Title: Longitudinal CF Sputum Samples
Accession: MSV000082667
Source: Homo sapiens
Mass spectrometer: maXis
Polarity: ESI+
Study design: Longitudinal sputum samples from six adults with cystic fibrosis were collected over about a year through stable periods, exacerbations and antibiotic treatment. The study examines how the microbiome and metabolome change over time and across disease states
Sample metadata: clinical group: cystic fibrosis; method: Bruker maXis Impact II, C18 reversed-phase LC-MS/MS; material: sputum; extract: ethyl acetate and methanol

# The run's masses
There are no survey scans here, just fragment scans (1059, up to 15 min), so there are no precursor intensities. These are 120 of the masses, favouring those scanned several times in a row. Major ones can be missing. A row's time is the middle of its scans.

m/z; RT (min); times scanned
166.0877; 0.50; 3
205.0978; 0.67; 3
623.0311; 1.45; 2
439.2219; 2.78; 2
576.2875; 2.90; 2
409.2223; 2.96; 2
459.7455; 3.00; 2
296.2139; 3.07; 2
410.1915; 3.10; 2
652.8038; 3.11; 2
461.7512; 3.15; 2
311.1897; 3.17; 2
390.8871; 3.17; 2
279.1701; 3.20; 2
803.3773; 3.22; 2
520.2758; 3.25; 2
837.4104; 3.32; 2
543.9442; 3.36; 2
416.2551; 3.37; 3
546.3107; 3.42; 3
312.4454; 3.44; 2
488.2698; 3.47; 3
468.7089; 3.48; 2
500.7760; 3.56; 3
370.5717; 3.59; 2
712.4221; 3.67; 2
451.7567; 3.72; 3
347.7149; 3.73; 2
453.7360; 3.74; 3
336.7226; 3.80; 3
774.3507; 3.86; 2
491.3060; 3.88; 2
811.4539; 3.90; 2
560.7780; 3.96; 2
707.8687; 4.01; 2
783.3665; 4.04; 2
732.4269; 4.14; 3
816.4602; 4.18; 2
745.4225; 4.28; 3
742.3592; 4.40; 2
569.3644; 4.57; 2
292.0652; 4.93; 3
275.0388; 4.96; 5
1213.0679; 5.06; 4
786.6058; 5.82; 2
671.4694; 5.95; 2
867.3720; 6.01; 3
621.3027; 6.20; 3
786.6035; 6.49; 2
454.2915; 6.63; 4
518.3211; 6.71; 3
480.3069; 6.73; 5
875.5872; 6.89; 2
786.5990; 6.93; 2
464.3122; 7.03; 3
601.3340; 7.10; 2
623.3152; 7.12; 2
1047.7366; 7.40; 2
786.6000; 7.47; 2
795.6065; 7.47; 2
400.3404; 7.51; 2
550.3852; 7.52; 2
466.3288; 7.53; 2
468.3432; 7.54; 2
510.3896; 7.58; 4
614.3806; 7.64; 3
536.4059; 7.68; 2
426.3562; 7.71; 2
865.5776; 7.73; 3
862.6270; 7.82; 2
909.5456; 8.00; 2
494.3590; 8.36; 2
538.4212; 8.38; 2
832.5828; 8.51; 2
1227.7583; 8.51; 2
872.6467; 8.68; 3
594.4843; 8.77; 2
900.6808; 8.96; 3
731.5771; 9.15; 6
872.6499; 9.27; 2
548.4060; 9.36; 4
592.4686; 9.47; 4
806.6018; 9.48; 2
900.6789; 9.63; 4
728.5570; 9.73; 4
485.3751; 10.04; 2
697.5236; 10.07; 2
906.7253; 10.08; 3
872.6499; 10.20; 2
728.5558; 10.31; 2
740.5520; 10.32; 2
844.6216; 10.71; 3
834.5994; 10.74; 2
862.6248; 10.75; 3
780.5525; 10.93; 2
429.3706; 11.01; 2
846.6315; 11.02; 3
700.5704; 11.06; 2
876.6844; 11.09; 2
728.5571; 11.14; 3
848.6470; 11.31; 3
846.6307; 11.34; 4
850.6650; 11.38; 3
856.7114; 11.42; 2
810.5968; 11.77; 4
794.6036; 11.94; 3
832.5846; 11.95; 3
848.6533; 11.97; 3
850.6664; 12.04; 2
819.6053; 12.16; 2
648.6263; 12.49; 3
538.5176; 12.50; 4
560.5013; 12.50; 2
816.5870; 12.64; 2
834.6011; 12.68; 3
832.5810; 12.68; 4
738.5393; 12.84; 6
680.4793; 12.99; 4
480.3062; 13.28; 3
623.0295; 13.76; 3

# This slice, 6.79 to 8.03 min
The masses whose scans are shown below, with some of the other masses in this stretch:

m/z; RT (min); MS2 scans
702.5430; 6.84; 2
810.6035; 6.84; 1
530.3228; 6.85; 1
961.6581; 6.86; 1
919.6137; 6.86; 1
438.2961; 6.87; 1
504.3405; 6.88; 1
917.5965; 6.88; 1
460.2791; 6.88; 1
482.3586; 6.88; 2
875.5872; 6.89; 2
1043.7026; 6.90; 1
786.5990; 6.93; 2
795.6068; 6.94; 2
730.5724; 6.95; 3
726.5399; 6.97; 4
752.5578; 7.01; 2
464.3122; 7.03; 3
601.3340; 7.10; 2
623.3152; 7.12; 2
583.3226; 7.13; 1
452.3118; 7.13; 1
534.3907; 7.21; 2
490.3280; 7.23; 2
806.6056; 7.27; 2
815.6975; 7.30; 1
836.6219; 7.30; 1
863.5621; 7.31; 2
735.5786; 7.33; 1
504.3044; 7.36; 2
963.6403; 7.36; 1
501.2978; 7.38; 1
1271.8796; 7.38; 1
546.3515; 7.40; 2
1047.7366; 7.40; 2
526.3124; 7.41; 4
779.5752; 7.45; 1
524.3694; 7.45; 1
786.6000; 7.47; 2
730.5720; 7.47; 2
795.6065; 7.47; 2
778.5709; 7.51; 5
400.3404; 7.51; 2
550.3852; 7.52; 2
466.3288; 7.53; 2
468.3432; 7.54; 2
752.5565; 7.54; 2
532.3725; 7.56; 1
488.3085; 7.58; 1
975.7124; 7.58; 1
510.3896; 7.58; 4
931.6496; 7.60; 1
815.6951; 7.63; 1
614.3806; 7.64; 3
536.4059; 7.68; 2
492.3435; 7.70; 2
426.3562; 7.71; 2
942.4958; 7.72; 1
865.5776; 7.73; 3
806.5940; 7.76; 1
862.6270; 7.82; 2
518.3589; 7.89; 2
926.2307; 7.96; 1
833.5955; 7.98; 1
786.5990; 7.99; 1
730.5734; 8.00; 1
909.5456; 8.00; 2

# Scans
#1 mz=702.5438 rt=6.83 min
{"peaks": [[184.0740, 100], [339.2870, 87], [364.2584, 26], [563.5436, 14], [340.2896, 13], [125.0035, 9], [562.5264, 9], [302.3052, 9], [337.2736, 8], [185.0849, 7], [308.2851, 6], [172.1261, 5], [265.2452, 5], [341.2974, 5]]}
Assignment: Best ion formula, uncertain: C39H77NO7P+.

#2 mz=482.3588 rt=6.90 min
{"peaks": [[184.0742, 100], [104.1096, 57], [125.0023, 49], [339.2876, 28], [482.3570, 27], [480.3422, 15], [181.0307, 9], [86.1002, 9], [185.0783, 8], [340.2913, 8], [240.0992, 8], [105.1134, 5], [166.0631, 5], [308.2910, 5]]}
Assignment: Best ion formula, uncertain: C24H53NO6P+. This ion alone may not settle the call.
Peak formulas, by exact mass: 166.0631 = C5H13NO3P+ | 184.0742 = C5H15NO4P+

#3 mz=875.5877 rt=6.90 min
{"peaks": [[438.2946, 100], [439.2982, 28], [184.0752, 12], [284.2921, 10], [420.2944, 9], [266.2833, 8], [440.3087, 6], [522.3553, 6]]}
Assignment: Best ion formula, uncertain: C42H89N2O12P2+. This ion alone may not settle the call.
Peak formulas, by exact mass: 184.0752 = C5H15NO4P+

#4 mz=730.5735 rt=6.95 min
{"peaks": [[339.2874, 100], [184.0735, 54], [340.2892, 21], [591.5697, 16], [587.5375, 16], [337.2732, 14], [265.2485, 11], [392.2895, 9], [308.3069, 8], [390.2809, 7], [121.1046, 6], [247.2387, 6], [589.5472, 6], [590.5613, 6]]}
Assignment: Composition C41H81NO7P+; not identified further.

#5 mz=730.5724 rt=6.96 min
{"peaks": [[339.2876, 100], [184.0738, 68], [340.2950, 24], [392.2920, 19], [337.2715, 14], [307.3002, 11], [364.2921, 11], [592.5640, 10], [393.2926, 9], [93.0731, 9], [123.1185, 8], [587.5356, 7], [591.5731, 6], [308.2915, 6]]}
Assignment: Composition C41H81NO7P+; not identified further.

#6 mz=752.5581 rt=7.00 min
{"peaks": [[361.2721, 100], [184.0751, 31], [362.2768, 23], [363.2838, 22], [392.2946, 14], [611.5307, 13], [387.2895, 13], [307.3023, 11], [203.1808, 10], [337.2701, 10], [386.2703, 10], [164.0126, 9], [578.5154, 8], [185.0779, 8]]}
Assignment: Composition C43H79NO7P+; not identified further.

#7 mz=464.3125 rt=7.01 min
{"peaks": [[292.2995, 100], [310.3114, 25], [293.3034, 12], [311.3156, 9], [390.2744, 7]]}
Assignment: Composition C23H47NO6P+; not identified further. A better scan would help confirm this.

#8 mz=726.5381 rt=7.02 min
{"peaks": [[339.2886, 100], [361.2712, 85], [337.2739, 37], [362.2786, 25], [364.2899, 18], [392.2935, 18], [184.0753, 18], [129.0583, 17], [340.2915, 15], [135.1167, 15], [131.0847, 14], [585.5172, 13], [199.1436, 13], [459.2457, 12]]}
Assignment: Composition C41H77NO7P+; not identified further. A better scan would help confirm this.

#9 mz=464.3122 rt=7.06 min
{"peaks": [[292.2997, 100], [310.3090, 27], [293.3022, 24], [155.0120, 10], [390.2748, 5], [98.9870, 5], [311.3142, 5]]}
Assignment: Composition C23H47NO6P+; not identified further. A better scan would help confirm this.

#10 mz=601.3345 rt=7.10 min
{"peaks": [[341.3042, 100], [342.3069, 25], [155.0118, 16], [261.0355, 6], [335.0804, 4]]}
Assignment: Best ion formula, uncertain: C27H54O12P+. This ion alone may not settle the call.

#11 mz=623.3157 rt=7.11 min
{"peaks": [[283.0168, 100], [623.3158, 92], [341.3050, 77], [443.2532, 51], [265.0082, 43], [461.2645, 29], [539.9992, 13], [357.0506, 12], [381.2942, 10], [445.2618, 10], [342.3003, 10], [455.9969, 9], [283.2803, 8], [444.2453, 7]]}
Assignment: Composition C27H53NaO12P+; not identified further.

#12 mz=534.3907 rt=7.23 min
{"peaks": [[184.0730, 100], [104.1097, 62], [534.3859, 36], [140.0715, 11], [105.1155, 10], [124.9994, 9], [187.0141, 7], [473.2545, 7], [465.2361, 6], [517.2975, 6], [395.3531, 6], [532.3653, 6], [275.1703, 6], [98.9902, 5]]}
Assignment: Composition C28H57NO6P+; not identified further. A better scan would help confirm this.

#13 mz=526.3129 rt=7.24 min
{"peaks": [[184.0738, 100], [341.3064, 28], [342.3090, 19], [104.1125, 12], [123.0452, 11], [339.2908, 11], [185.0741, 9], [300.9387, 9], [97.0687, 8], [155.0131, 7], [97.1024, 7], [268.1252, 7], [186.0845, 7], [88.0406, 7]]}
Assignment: Best ion formula, uncertain: C24H49NO9P+.
Peak formulas, by exact mass: 88.0406 = C3H6NO2+ | 97.1024 = C7H13+ | 123.0452 = C7H7O2+ | 184.0738 = C5H15NO4P+ | 339.2908 = C21H39O3+ | 341.3064 = C21H41O3+

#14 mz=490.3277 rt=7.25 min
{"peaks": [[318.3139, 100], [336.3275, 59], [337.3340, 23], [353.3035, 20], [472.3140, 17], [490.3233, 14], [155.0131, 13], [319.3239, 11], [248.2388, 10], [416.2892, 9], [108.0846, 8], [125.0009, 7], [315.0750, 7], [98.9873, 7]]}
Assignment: Composition C25H49NO6P+; not identified further. A better scan would help confirm this.

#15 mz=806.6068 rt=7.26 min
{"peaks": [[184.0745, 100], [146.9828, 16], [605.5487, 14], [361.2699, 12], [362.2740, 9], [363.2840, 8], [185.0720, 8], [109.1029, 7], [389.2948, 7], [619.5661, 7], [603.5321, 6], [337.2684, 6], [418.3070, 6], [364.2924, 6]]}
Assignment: Ion C47H85NO7P+, likely [M+H-H2O]+ of C47H86NO8P; structure open.
Peak formulas, by exact mass: 109.1029 = C8H13+ | 184.0745 = C5H15NO4P+ | 362.2740 = C22H36NO3+

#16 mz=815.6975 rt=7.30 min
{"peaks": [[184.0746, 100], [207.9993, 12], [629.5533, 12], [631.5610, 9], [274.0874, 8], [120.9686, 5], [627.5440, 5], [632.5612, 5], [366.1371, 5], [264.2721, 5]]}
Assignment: Ion C47H96N2O6P+, likely [M+H]+ of C47H95N2O6P; structure open.
Peak formulas, by exact mass: 120.9686 = C2H2O4P+ | 184.0746 = C5H15NO4P+ | 264.2721 = C18H34N+ | 631.5610 = C36H76N2O4P+

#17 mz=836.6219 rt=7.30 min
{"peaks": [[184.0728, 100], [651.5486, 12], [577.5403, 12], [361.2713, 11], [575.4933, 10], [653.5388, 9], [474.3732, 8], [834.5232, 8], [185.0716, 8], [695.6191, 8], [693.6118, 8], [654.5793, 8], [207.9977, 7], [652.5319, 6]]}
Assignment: Best ion formula, uncertain: C47H92KNO6P+. This ion alone may not settle the call.

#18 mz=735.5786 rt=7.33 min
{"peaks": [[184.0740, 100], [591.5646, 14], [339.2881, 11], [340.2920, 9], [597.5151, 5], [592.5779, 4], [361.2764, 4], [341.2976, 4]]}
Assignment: Tentatively the lipid SM 38:4;O2 (C43H81N2O6P, [M+H-H2O]+).
Peak formulas, by exact mass: 184.0740 = C5H15NO4P+

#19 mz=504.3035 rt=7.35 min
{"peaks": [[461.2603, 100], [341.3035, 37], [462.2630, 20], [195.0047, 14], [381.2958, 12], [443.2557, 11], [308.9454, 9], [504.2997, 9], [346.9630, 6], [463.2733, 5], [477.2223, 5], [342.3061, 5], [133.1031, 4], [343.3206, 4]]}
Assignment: Composition C23H48NNaO7P+; not identified further.

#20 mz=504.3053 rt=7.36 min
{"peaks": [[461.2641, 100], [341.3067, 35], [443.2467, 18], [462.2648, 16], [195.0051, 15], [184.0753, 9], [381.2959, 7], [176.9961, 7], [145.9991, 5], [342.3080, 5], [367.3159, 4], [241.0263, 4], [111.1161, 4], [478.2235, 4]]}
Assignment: Tentative: LPE 18:0 (C23H48NO7P, [M+Na]+).
Peak formulas, by exact mass: 145.9991 = C2H6NNaO3P+ | 195.0051 = C3H9NaO6P+ | 341.3067 = C21H41O3+ | 461.2641 = C21H43NaO7P+ loss of C2H5N

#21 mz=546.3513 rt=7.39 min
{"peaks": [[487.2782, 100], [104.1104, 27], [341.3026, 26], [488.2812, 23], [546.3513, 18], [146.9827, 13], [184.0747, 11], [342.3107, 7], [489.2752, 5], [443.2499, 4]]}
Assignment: Composition C26H54NNaO7P+; not identified further. A better scan would help confirm this.

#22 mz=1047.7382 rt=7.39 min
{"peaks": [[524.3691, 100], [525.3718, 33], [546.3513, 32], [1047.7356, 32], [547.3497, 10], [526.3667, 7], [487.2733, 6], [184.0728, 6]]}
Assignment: Composition C52H109N2O14P2+; not identified further. This ion alone may not settle the call. Much of the strong signal is not assigned to this ion.

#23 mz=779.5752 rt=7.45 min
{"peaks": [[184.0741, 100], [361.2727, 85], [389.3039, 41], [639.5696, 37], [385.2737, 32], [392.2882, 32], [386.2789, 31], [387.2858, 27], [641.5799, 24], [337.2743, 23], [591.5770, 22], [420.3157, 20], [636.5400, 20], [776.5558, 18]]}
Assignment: Best ion formula, uncertain: C45H81NO7P+. What was isolated is the M+1 isotope of that ion.

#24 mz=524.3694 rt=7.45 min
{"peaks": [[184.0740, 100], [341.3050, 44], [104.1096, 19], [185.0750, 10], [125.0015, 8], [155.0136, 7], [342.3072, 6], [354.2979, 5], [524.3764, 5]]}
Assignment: Level 3: C26H54NO7P | [M+H]+ | LPC 18:0 or isomer. The spectrum gives chain length, not branching or attachment site.
Peak formulas, by exact mass: 125.0015 = C2H6O4P+ | 184.0740 = C5H15NO4P+ | 341.3050 = C21H41O3+ | 524.3764 = C26H55NO7P+ (precursor)

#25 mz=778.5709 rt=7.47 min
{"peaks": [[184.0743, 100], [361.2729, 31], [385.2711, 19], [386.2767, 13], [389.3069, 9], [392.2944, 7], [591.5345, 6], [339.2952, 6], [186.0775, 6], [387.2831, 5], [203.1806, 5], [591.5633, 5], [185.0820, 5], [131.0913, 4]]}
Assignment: Best ion formula, uncertain: C45H81NO7P+.
Peak formulas, by exact mass: 184.0743 = C5H15NO4P+ | 185.0820 = C9H13O4+ | 203.1806 = C15H23+ | 389.3069 = C25H41O3+ | 392.2944 = C20H43NO4P+

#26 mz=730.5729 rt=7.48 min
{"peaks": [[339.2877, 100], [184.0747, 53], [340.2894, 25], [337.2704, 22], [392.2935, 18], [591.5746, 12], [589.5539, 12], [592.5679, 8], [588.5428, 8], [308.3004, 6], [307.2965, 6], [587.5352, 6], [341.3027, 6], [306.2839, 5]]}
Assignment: Composition C41H81NO7P+; not identified further.

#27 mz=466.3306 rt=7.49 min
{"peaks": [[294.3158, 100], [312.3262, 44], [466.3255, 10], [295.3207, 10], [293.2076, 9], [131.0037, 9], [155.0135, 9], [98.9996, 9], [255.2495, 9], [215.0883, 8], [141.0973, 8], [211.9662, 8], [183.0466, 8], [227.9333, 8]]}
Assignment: Best ion formula, uncertain: C23H49NO6P+. Class: Glycerophospholipids.
Peak formulas, by exact mass: 294.3158 = C20H40N+ | 312.3262 = C20H42NO+

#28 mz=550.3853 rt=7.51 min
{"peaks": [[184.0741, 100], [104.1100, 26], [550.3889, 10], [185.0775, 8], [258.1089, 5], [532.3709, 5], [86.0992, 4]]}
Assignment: Ion C28H57NO7P+, likely [M+H]+ of C28H56NO7P; structure open. A better scan would help confirm this.
Peak formulas, by exact mass: 184.0741 = C5H15NO4P+ | 550.3889 = C28H57NO7P+ (precursor)

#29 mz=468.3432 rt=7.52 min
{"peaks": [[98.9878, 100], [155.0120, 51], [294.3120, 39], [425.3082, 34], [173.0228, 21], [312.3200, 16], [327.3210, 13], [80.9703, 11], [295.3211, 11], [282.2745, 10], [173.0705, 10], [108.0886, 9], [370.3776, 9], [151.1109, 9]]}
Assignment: Tentatively the lipid LPE O-18:0 (C23H50NO6P, [M+H]+).
Peak formulas, by exact mass: 155.0120 = C3H8O5P+ | 173.0228 = C3H10O6P+ | 425.3082 = C21H46O6P+ loss of C2H5N

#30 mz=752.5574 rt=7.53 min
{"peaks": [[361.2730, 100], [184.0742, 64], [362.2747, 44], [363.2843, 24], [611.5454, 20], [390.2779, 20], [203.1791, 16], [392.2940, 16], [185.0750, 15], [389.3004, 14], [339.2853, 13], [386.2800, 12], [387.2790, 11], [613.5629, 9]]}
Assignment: Composition C43H79NO7P+; not identified further.
Peak formulas, by exact mass: 184.0742 = C5H15NO4P+ | 390.2779 = C20H41NO4P+ | 392.2940 = C20H43NO4P+ | 611.5454 = C41H71O3+ | 613.5629 = C41H73O3+

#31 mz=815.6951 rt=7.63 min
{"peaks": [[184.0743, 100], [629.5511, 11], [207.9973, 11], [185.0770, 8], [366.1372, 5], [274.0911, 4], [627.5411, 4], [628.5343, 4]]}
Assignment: Fragments are those of a sphingomyelin. Mass fits SM 42:1;O2, C47H95N2O6P, as [M+H]+.
Peak formulas, by exact mass: 184.0743 = C5H15NO4P+

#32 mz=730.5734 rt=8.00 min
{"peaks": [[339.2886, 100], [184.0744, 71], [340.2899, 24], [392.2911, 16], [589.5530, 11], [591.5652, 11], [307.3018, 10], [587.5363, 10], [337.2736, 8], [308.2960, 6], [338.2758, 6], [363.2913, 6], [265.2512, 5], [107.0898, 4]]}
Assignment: Composition C41H81NO7P+; not identified further.

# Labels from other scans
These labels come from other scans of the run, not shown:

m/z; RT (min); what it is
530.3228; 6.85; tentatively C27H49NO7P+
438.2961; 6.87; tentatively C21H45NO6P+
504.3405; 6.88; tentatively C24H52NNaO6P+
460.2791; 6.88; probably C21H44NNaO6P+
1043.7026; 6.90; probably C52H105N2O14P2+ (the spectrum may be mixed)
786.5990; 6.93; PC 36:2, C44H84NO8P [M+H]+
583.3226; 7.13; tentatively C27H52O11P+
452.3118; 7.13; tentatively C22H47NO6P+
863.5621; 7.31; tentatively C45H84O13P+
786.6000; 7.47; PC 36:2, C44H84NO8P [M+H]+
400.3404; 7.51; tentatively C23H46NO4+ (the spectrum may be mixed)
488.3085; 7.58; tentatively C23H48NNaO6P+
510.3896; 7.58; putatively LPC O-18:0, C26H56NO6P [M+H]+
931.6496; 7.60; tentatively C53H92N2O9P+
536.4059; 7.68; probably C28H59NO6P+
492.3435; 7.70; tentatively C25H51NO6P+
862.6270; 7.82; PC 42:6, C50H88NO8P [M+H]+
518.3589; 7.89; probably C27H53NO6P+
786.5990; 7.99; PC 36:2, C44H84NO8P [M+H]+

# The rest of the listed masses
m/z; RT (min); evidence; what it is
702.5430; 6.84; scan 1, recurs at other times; tentatively C39H77NO7P+ (perhaps background, or a peak's tail)
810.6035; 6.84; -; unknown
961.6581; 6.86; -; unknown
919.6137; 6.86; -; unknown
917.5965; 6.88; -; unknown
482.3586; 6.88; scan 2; tentatively C24H53NO6P+
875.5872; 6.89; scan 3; tentatively C42H89N2O12P2+
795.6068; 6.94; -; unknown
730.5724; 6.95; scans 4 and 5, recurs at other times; probably C41H81NO7P+ (perhaps background, or a peak's tail)
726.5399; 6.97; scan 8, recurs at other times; probably C41H77NO7P+ (perhaps background, or a peak's tail)
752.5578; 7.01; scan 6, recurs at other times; probably C43H79NO7P+ (perhaps background, or a peak's tail)
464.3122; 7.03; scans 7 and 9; probably C23H47NO6P+
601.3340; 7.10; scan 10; tentatively C27H54O12P+
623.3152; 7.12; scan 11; probably C27H53NaO12P+
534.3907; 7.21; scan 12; probably C28H57NO6P+
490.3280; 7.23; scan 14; probably C25H49NO6P+
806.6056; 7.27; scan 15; probably C47H86NO8P [M+H-H2O]+
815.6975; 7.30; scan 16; probably C47H95N2O6P [M+H]+
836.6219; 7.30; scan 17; tentatively C47H92KNO6P+
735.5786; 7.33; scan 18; tentatively SM 38:4;O2, C43H81N2O6P [M+H-H2O]+
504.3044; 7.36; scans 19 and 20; tentatively LPE 18:0 or an isomer, C23H48NO7P [M+Na]+
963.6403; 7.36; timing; probably [2M+H]+ of the molecule that gives 504.3044 (tentatively LPE 18:0 or an isomer)
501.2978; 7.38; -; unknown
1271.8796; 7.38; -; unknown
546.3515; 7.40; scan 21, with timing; probably [M+Na]+ of the molecule that gives 524.3694 (tentatively LPC 18:0 or an isomer)
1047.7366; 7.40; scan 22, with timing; probably [2M+H]+ of the molecule that gives 524.3694 (tentatively LPC 18:0 or an isomer)
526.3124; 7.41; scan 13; tentatively C24H49NO9P+
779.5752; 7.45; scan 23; perhaps an isotope peak of C45H81NO7P+
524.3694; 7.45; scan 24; tentatively LPC 18:0 or an isomer, C26H54NO7P [M+H]+
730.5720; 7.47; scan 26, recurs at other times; probably C41H81NO7P+ (perhaps background, or a peak's tail)
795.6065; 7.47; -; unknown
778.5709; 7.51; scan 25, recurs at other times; tentatively C45H81NO7P+ (perhaps background, or a peak's tail)
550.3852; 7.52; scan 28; probably C28H56NO7P [M+H]+
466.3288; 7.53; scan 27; tentatively C23H49NO6P+
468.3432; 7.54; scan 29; tentatively LPE O-18:0, C23H50NO6P [M+H]+
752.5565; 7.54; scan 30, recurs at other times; C43H79NO7P+ (perhaps background, or a peak's tail)
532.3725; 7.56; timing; probably [M+Na]+ of the molecule that gives 510.3896 (putatively LPC O-18:0)
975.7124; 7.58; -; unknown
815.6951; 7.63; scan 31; SM 42:1;O2, C47H95N2O6P [M+H]+
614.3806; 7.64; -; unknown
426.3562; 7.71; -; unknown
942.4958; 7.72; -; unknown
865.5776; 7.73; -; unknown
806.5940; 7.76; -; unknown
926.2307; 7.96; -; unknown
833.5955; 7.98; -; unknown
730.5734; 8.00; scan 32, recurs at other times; probably C41H81NO7P+ (perhaps background, or a peak's tail)
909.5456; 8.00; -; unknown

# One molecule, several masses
- At 7.36 min, 2 masses probably come from one molecule, tentatively LPE 18:0 or an isomer (C23H48NO7P): 504.3044 [M+Na]+ and 963.6403 [2M+H]+.
- At 7.45 min, 3 masses probably come from one molecule, tentatively LPC 18:0 or an isomer (C26H54NO7P): 524.3694 [M+H]+, 546.3515 [M+Na]+ and 1047.7366 [2M+H]+.
- At 7.58 min, 2 masses probably come from one molecule, putatively LPC O-18:0 (C26H56NO6P): 510.3896 [M+H]+ and 532.3725 [M+Na]+.